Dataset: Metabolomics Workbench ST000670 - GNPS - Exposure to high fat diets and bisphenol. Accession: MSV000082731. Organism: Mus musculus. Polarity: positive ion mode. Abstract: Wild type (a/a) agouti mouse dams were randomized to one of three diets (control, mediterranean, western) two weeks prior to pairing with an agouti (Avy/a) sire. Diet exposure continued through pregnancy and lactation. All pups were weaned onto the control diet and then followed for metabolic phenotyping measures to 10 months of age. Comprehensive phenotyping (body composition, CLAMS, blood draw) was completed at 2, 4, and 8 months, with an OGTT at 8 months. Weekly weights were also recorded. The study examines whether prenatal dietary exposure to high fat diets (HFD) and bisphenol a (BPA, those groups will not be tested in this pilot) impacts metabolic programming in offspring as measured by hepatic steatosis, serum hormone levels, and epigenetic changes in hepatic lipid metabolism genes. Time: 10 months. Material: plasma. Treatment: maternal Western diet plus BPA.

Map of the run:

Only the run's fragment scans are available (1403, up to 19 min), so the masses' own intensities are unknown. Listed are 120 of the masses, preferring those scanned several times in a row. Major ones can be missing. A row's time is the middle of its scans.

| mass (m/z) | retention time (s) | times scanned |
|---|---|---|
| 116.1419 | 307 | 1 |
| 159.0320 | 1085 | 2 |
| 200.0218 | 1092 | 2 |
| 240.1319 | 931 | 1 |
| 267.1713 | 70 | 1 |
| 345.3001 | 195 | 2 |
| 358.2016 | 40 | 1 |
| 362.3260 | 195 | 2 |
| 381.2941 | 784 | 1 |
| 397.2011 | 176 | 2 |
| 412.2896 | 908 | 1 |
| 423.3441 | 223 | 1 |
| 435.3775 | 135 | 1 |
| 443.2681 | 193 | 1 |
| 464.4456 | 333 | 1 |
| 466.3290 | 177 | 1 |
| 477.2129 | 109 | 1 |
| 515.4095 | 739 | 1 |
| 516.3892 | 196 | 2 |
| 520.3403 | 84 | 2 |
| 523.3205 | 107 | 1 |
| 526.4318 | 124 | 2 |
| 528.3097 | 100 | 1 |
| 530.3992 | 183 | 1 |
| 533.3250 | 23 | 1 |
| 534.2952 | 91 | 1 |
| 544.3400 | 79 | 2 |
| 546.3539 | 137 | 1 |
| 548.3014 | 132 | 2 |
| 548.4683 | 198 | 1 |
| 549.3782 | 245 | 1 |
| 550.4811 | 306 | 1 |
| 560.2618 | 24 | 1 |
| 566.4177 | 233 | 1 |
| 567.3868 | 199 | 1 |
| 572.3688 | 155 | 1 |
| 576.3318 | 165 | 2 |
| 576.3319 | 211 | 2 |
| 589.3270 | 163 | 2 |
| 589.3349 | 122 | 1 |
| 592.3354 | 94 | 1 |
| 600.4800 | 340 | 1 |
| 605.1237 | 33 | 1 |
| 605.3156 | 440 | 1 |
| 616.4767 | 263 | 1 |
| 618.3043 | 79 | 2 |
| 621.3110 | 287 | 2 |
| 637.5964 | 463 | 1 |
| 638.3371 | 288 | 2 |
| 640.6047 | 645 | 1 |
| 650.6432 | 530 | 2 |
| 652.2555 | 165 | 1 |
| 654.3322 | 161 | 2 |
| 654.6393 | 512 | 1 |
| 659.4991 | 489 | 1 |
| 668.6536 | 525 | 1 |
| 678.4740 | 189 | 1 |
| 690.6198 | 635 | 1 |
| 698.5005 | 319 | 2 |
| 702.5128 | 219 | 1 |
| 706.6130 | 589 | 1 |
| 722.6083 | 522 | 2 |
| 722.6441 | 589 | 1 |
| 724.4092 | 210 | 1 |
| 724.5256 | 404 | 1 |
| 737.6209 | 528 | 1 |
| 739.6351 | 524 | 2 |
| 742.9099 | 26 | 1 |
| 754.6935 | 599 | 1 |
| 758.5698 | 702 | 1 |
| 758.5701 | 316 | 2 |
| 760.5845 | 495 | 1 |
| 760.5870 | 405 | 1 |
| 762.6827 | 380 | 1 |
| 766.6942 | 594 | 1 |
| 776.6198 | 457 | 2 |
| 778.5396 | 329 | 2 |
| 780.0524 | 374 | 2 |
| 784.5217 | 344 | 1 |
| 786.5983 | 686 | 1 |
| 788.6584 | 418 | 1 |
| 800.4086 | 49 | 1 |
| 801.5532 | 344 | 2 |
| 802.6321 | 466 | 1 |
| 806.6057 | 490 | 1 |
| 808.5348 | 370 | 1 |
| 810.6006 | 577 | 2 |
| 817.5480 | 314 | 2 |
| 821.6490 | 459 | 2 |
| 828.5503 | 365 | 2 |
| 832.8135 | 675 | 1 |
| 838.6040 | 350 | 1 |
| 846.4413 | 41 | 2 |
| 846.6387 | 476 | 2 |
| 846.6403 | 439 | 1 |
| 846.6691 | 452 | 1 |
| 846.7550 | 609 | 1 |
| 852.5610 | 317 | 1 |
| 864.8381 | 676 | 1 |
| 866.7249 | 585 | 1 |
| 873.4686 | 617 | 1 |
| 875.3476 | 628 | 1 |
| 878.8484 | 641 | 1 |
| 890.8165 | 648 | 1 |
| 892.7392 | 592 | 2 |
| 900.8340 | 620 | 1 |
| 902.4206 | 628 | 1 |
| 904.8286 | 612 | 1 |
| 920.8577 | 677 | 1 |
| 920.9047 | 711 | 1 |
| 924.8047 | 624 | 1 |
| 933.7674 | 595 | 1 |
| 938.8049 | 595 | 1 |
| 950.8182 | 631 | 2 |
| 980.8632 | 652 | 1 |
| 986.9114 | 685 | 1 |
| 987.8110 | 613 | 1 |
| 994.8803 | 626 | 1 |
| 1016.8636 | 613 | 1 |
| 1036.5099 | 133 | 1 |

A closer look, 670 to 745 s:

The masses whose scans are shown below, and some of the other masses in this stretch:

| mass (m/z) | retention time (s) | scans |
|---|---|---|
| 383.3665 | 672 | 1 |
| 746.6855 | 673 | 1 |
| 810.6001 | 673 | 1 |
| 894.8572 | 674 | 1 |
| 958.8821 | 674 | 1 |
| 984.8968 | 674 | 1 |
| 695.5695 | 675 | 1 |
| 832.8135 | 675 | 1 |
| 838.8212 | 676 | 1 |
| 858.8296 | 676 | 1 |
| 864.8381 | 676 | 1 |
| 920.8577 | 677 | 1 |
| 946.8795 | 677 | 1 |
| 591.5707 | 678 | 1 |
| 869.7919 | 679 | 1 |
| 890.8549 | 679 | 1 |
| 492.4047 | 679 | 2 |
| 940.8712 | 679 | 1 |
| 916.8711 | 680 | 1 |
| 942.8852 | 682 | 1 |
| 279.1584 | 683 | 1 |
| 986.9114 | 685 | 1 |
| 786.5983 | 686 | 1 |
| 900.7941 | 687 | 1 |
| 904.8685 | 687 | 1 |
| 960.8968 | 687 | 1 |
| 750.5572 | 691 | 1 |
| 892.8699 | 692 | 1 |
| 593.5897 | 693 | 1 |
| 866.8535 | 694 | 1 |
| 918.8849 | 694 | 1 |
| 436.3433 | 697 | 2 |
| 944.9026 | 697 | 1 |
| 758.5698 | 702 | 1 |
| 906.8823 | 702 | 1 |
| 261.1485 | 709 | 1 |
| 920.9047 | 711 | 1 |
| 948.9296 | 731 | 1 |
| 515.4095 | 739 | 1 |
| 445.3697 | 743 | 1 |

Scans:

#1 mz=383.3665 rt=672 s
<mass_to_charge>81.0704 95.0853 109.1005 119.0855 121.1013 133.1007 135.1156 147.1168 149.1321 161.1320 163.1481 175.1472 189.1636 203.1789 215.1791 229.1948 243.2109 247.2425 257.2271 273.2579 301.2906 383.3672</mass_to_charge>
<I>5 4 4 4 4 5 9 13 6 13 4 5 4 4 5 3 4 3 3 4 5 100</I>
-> Best ion formula, uncertain: C28H47+. Confidence 0.84. Likely class: Steroids and steroid derivatives. A better scan would help confirm this.
Ranked candidates:
- Campesterol, CC(C)C(C)CCC(C)C1CCC2C3CC=C4CC(O)CCC4(C)C3CCC12C as [M+H-H2O]+ 0.07
- 6alpha-hydroxycampestanol, CC(C)C(C)CCC(C)C1CCC2C3CC(O)C4CC(O)CCC4(C)C3CCC12C as [M+H-2H2O]+ 0.07
- C=C1CCC2(C)C(=CCC3C2CCC2(C)C(C(C)CCCC(C)C)CCC32)C1 as [M+H]+ 0.03
- CC(C)CCCCC(C)C1CCC2C3CC=C4CC(O)CCC4(C)C3CCC12C as [M+H-H2O]+ (in silico) 0.03
- CC(CCCC(C)(C)C)C1CCC2C3CC=C4CC(O)CCC4(C)C3CCC12C as [M+H-H2O]+ 0.03
- none of these 0.77
Peak formulas, by exact mass:
- 383.3672 C28H47+ precursor
- 301.2906 C22H37+ (loss of C6H10)
- 273.2579 C20H33+ (loss of C8H14)
- 257.2271 C19H29+ (loss of C9H18)
- 247.2425 C18H31+ (loss of C10H16)
- 243.2109 C18H27+ (loss of C10H20)
- 229.1948 C17H25+ (loss of C11H22)
- 215.1791 C16H23+ (loss of C12H24)
- 203.1789 C15H23+ (loss of C13H24)
- 189.1636 C14H21+ (loss of C14H26)
- 175.1472 C13H19+
- 163.1481 C12H19+
- 161.1320 C12H17+
- 149.1321 C11H17+
- 147.1168 C11H15+
- 133.1007 C10H13+
- 121.1013 C9H13+
- 119.0855 C9H11+
- 109.1005 C8H13+
- 95.0853 C7H11+
- 81.0704 C6H9+

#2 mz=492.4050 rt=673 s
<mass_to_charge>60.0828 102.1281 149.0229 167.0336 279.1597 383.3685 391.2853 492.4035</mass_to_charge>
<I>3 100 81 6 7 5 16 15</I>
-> Best ion formula, uncertain: C30H54NO4+. A better scan would help confirm this. Confidence 0.80.
Peak formulas, by exact mass:
- 492.4035 C30H54NO4+ precursor
- 391.2853 C24H39O4+ (loss of C6H15N)
- 383.3685 C28H47+ (loss of C2H7NO4)
- 279.1597 C16H23O4+
- 167.0336 C8H7O4+
- 149.0229 C8H5O3+

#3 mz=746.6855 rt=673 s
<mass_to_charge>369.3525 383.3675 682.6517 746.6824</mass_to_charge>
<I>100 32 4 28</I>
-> CE 24:4, C51H84O2, [M+NH4]+; cholesteryl ester by its class-specific fragments. The chain is known only by its carbons and double bonds.
Peak formulas, by exact mass:
- 746.6824 C51H88NO2+ precursor
- 682.6517 C46H84NO2+ (loss of C5H4)
- 383.3675 C28H47+
- 369.3525 C27H45+

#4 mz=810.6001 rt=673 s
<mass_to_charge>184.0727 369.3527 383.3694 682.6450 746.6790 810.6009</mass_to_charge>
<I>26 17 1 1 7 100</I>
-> C46H85NO8P+; most likely C46H84NO8P as [M+H]+. No structure assigned. Confidence 0.95.
Peak formulas, by exact mass:
- 810.6009 C46H85NO8P+ precursor
- 369.3527 C27H45+
- 184.0727 C5H15NO4P+

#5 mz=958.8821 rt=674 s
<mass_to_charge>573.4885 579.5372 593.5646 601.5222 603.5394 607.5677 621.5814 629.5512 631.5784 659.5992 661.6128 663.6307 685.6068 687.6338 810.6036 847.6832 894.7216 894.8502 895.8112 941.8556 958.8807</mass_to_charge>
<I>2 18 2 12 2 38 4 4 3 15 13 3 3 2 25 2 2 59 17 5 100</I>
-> Composition C61H116NO6+; not identified further. Confidence 0.97.
Peak formulas, by exact mass:
- 958.8807 C61H116NO6+ precursor
- 941.8556 C61H113O6+ (loss of NH3)
- 895.8112 C59H107O5+
- 894.8502 C56H112NO6+ (loss of C5H4)
- 663.6307 C43H83O4+
- 661.6128 C43H81O4+
- 659.5992 C43H79O4+
- 629.5512 C41H73O4+
- 621.5814 C40H77O4+
- 607.5677 C39H75O4+
- 603.5394 C39H71O4+
- 601.5222 C39H69O4+
- 579.5372 C37H71O4+

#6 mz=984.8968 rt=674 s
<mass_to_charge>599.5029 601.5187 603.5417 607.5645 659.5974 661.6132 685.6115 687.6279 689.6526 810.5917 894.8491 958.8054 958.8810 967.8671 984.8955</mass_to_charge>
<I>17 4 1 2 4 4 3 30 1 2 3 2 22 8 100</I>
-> Composition C63H118NO6+; not identified further. Confidence 0.99. Likely class: Glycerolipids.
Peak formulas, by exact mass:
- 984.8955 C63H118NO6+ precursor
- 967.8671 C63H115O6+ (loss of NH3)
- 958.8810 C61H116NO6+ (loss of C2H2)
- 687.6279 C45H83O4+
- 685.6115 C45H81O4+
- 661.6132 C43H81O4+
- 659.5974 C43H79O4+
- 607.5645 C39H75O4+
- 601.5187 C39H69O4+
- 599.5029 C39H67O4+

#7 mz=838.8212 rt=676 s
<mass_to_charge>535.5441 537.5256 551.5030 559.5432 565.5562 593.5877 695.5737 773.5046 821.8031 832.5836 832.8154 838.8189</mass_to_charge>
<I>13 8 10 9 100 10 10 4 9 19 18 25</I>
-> Best ion formula, uncertain: C53H108NO5+.
Peak formulas, by exact mass:
- 838.8189 C53H108NO5+ precursor
- 593.5877 C39H77O3+
- 565.5562 C37H73O3+
- 537.5256 C35H69O3+
- 535.5441 C36H71O2+

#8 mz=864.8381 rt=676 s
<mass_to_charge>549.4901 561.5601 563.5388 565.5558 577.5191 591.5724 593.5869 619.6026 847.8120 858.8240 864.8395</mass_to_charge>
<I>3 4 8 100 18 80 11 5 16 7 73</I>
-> Best ion formula, uncertain: C55H110NO5+.
Peak formulas, by exact mass:
- 864.8395 C55H110NO5+ precursor
- 847.8120 C55H107O5+ (loss of NH3)
- 619.6026 C41H79O3+
- 593.5869 C39H77O3+
- 591.5724 C39H75O3+
- 565.5558 C37H73O3+
- 563.5388 C37H71O3+

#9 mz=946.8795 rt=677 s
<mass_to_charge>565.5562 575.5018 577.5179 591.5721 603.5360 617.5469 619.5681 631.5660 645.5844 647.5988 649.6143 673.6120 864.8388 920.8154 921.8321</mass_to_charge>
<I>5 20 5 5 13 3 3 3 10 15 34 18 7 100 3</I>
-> [M+NH4]+ of TG 57:2, C60H112O6 (rule-based lipid annotation). Only the total of carbons and double bonds is known.
Peak formulas, by exact mass:
- 864.8388 C55H110NO5+ (loss of C5H6O)
- 673.6120 C44H81O4+
- 649.6143 C42H81O4+
- 647.5988 C42H79O4+
- 645.5844 C42H77O4+
- 603.5360 C39H71O4+
- 591.5721 C39H75O3+
- 577.5179 C37H69O4+
- 575.5018 C37H67O4+
- 565.5562 C37H73O3+

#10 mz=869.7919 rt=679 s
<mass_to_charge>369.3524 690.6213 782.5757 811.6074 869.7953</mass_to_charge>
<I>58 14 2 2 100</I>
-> Best ion formula, uncertain: C55H106NaO5+.

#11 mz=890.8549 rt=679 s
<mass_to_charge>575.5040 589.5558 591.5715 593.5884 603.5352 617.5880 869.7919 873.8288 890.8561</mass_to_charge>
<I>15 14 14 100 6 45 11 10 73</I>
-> Best ion formula, uncertain: C57H112NO5+.
Peak formulas, by exact mass:
- 890.8561 C57H112NO5+ precursor
- 873.8288 C57H109O5+ (loss of NH3)
- 617.5880 C41H77O3+
- 593.5884 C39H77O3+
- 591.5715 C39H75O3+
- 589.5558 C39H73O3+

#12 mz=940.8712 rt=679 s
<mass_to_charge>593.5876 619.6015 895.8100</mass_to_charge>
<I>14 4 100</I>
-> Best ion formula, uncertain: C61H114NO5+.
Peak formulas, by exact mass:
- 895.8100 C59H107O5+ (loss of C2H7N)
- 619.6015 C41H79O3+
- 593.5876 C39H77O3+

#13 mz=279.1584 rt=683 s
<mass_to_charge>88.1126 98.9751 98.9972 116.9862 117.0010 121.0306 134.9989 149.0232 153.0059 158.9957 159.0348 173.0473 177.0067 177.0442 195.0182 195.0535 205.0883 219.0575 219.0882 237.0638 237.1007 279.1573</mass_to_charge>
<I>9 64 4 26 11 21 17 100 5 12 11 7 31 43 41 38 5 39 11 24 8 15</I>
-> C16H23O4+; most likely C16H22O4 as [M+H]+. No structure assigned. Much of the strong signal is not assigned to this ion.

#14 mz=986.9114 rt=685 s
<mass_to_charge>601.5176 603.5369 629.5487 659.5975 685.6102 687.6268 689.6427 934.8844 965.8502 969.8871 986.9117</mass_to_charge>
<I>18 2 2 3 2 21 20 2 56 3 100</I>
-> Lipid: TG 60:3 (C63H116O6, [M+NH4]+). Sum composition; the individual chains are not resolved.
Peak formulas, by exact mass:
- 986.9117 C63H120NO6+ precursor
- 969.8871 C63H117O6+ (loss of NH3)
- 689.6427 C45H85O4+
- 687.6268 C45H83O4+
- 659.5975 C43H79O4+
- 601.5176 C39H69O4+

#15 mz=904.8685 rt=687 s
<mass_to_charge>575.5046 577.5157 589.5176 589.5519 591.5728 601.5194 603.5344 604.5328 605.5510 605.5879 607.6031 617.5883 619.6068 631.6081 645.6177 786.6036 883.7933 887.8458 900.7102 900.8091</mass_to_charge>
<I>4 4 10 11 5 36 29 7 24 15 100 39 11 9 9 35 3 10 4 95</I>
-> C58H114NO5+; most likely C58H110O5 as [M+NH4]+. No structure assigned. Confidence 0.74.
Peak formulas, by exact mass:
- 887.8458 C58H111O5+ (loss of NH3)
- 645.6177 C43H81O3+
- 619.6068 C41H79O3+
- 617.5883 C41H77O3+
- 607.6031 C40H79O3+
- 605.5879 C40H77O3+
- 605.5510 C39H73O4+
- 591.5728 C39H75O3+
- 589.5519 C39H73O3+

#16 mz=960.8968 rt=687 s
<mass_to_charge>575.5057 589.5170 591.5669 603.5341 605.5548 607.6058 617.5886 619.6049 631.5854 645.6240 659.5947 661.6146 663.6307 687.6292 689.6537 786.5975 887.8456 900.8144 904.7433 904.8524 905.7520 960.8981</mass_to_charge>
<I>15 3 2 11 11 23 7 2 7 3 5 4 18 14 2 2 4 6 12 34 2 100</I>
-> Composition C61H118NO6+; not identified further. Confidence 0.96.
Peak formulas, by exact mass:
- 960.8981 C61H118NO6+ precursor
- 900.8144 C58H108O6+•
- 887.8456 C58H111O5+ (loss of C3H7NO)
- 687.6292 C45H83O4+
- 663.6307 C43H83O4+
- 661.6146 C43H81O4+
- 659.5947 C43H79O4+
- 631.5854 C38H79O6+
- 619.6049 C41H79O3+
- 617.5886 C41H77O3+
- 607.6058 C40H79O3+
- 605.5548 C39H73O4+
- 603.5341 C39H71O4+
- 589.5170 C38H69O4+
- 575.5057 C37H67O4+

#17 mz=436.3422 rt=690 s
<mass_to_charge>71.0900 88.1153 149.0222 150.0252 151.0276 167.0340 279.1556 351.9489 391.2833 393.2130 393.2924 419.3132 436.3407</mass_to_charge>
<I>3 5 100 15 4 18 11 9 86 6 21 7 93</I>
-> Composition C26H46NO4+; not identified further. A better scan would help confirm this.

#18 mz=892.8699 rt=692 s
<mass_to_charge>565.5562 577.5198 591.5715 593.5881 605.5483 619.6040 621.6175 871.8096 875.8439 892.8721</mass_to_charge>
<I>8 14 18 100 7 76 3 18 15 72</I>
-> Best ion formula, uncertain: C57H114NO5+.
Peak formulas, by exact mass:
- 892.8721 C57H114NO5+ precursor
- 875.8439 C57H111O5+ (loss of NH3)
- 619.6040 C41H79O3+
- 593.5881 C39H77O3+
- 591.5715 C39H75O3+
- 565.5562 C37H73O3+

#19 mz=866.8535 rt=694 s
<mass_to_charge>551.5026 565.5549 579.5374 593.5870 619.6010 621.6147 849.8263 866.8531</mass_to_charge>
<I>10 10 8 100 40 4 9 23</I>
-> Best ion formula, uncertain: C55H112NO5+.
Peak formulas, by exact mass:
- 866.8531 C55H112NO5+ precursor
- 849.8263 C55H109O5+ (loss of NH3)
- 593.5870 C39H77O3+
- 565.5549 C37H73O3+

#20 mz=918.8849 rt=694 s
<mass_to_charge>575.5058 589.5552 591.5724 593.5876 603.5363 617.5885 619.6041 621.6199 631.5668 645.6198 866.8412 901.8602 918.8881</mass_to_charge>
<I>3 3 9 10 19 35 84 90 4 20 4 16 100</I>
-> Best ion formula, uncertain: C59H116NO5+.
Peak formulas, by exact mass:
- 918.8881 C59H116NO5+ precursor
- 901.8602 C59H113O5+ (loss of NH3)
- 645.6198 C43H81O3+
- 621.6199 C41H81O3+
- 619.6041 C41H79O3+
- 617.5885 C41H77O3+
- 593.5876 C39H77O3+
- 591.5724 C39H75O3+

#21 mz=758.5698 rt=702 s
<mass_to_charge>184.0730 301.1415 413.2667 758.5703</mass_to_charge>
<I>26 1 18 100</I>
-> Lipid: PC 34:2 (C42H80NO8P, [M+H]+). Only the total of carbons and double bonds is known.
Peak formulas, by exact mass:
- 758.5703 C42H81NO8P+ precursor
- 184.0730 C5H15NO4P+

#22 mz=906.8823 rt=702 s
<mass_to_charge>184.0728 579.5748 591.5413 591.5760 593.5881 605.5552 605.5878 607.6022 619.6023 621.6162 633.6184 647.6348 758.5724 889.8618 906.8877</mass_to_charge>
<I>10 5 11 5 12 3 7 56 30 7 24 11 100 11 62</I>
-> Best ion formula, uncertain: C58H116NO5+. Confidence 0.67.
Peak formulas, by exact mass:
- 906.8877 C58H116NO5+ precursor
- 889.8618 C58H113O5+ (loss of NH3)
- 647.6348 C43H83O3+
- 633.6184 C42H81O3+
- 621.6162 C41H81O3+
- 619.6023 C41H79O3+
- 607.6022 C40H79O3+
- 605.5878 C40H77O3+
- 593.5881 C39H77O3+
- 591.5760 C39H75O3+
- 579.5748 C38H75O3+

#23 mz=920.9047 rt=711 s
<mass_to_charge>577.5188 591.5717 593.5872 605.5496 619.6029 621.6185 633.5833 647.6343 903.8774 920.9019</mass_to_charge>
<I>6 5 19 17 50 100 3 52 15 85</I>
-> Best ion formula, uncertain: C59H118NO5+.
Peak formulas, by exact mass:
- 920.9019 C59H118NO5+ precursor
- 903.8774 C59H115O5+ (loss of NH3)
- 647.6343 C43H83O3+
- 621.6185 C41H81O3+
- 619.6029 C41H79O3+
- 593.5872 C39H77O3+
- 591.5717 C39H75O3+

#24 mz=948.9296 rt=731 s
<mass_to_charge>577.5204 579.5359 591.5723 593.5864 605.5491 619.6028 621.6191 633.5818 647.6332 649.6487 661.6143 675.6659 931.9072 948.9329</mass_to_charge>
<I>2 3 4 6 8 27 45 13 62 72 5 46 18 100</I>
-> Best ion formula, uncertain: C61H122NO5+.
Peak formulas, by exact mass:
- 948.9329 C61H122NO5+ precursor
- 931.9072 C61H119O5+ (loss of NH3)
- 675.6659 C45H87O3+
- 649.6487 C43H85O3+
- 647.6332 C43H83O3+
- 621.6191 C41H81O3+
- 619.6028 C41H79O3+
- 593.5864 C39H77O3+
- 591.5723 C39H75O3+

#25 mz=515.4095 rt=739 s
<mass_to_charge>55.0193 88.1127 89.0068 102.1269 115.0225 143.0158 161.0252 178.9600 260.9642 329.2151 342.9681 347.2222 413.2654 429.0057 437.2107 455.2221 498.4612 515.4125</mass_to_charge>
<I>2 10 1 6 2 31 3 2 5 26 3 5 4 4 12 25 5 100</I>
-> By mass alone: 102.1269 C6H16N+, 88.1127 C5H14N+.

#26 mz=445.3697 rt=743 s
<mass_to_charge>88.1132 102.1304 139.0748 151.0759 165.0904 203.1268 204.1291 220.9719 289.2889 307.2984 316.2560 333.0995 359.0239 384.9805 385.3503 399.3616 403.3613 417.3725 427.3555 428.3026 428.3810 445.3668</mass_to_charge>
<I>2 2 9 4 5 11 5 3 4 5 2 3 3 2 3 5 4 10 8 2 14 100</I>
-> Best ion formula, uncertain: C29H49O3+. This spectrum alone may not be enough to confirm it.

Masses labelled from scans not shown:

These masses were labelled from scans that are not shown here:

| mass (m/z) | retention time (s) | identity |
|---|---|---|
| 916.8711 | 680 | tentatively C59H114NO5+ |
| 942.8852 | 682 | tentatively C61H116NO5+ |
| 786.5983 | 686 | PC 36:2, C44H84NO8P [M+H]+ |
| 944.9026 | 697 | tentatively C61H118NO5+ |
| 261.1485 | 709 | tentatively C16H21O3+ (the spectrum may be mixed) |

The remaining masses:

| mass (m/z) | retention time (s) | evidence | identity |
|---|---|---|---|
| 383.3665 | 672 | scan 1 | tentatively C28H47+ |
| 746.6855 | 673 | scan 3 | CE 24:4, C51H84O2 [M+NH4]+ |
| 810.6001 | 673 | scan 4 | probably C46H84NO8P [M+H]+ |
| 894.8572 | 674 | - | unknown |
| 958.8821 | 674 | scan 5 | C61H116NO6+ |
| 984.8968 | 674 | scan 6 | C63H118NO6+ |
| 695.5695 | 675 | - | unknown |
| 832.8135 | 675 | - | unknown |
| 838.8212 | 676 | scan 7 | tentatively C53H108NO5+ |
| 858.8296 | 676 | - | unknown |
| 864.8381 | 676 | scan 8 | tentatively C55H110NO5+ |
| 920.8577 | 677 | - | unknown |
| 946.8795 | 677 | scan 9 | TG 57:2, C60H112O6 [M+NH4]+ |
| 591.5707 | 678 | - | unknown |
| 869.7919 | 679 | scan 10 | tentatively C55H106NaO5+ |
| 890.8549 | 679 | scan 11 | tentatively C57H112NO5+ |
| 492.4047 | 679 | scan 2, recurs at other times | tentatively C30H54NO4+ (perhaps background, or a peak's tail) |
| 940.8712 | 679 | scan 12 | tentatively C61H114NO5+ |
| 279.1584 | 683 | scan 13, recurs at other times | probably C16H22O4 [M+H]+ (the spectrum may be mixed) (perhaps background, or a peak's tail) |
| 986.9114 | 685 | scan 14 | TG 60:3, C63H116O6 [M+NH4]+ |
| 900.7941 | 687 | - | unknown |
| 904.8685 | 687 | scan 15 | probably C58H110O5 [M+NH4]+ |
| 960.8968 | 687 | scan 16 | C61H118NO6+ |
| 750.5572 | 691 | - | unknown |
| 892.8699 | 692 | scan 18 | tentatively C57H114NO5+ |
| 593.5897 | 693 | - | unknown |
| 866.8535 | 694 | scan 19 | tentatively C55H112NO5+ |
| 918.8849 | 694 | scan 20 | tentatively C59H116NO5+ |
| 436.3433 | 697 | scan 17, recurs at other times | probably C26H46NO4+ (perhaps background, or a peak's tail) |
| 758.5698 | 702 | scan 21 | PC 34:2, C42H80NO8P [M+H]+ |
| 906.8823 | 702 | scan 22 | tentatively C58H116NO5+ |
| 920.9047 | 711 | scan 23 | tentatively C59H118NO5+ |
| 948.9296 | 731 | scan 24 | tentatively C61H122NO5+ |
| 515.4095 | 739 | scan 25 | unknown |
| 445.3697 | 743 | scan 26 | tentatively C29H49O3+ |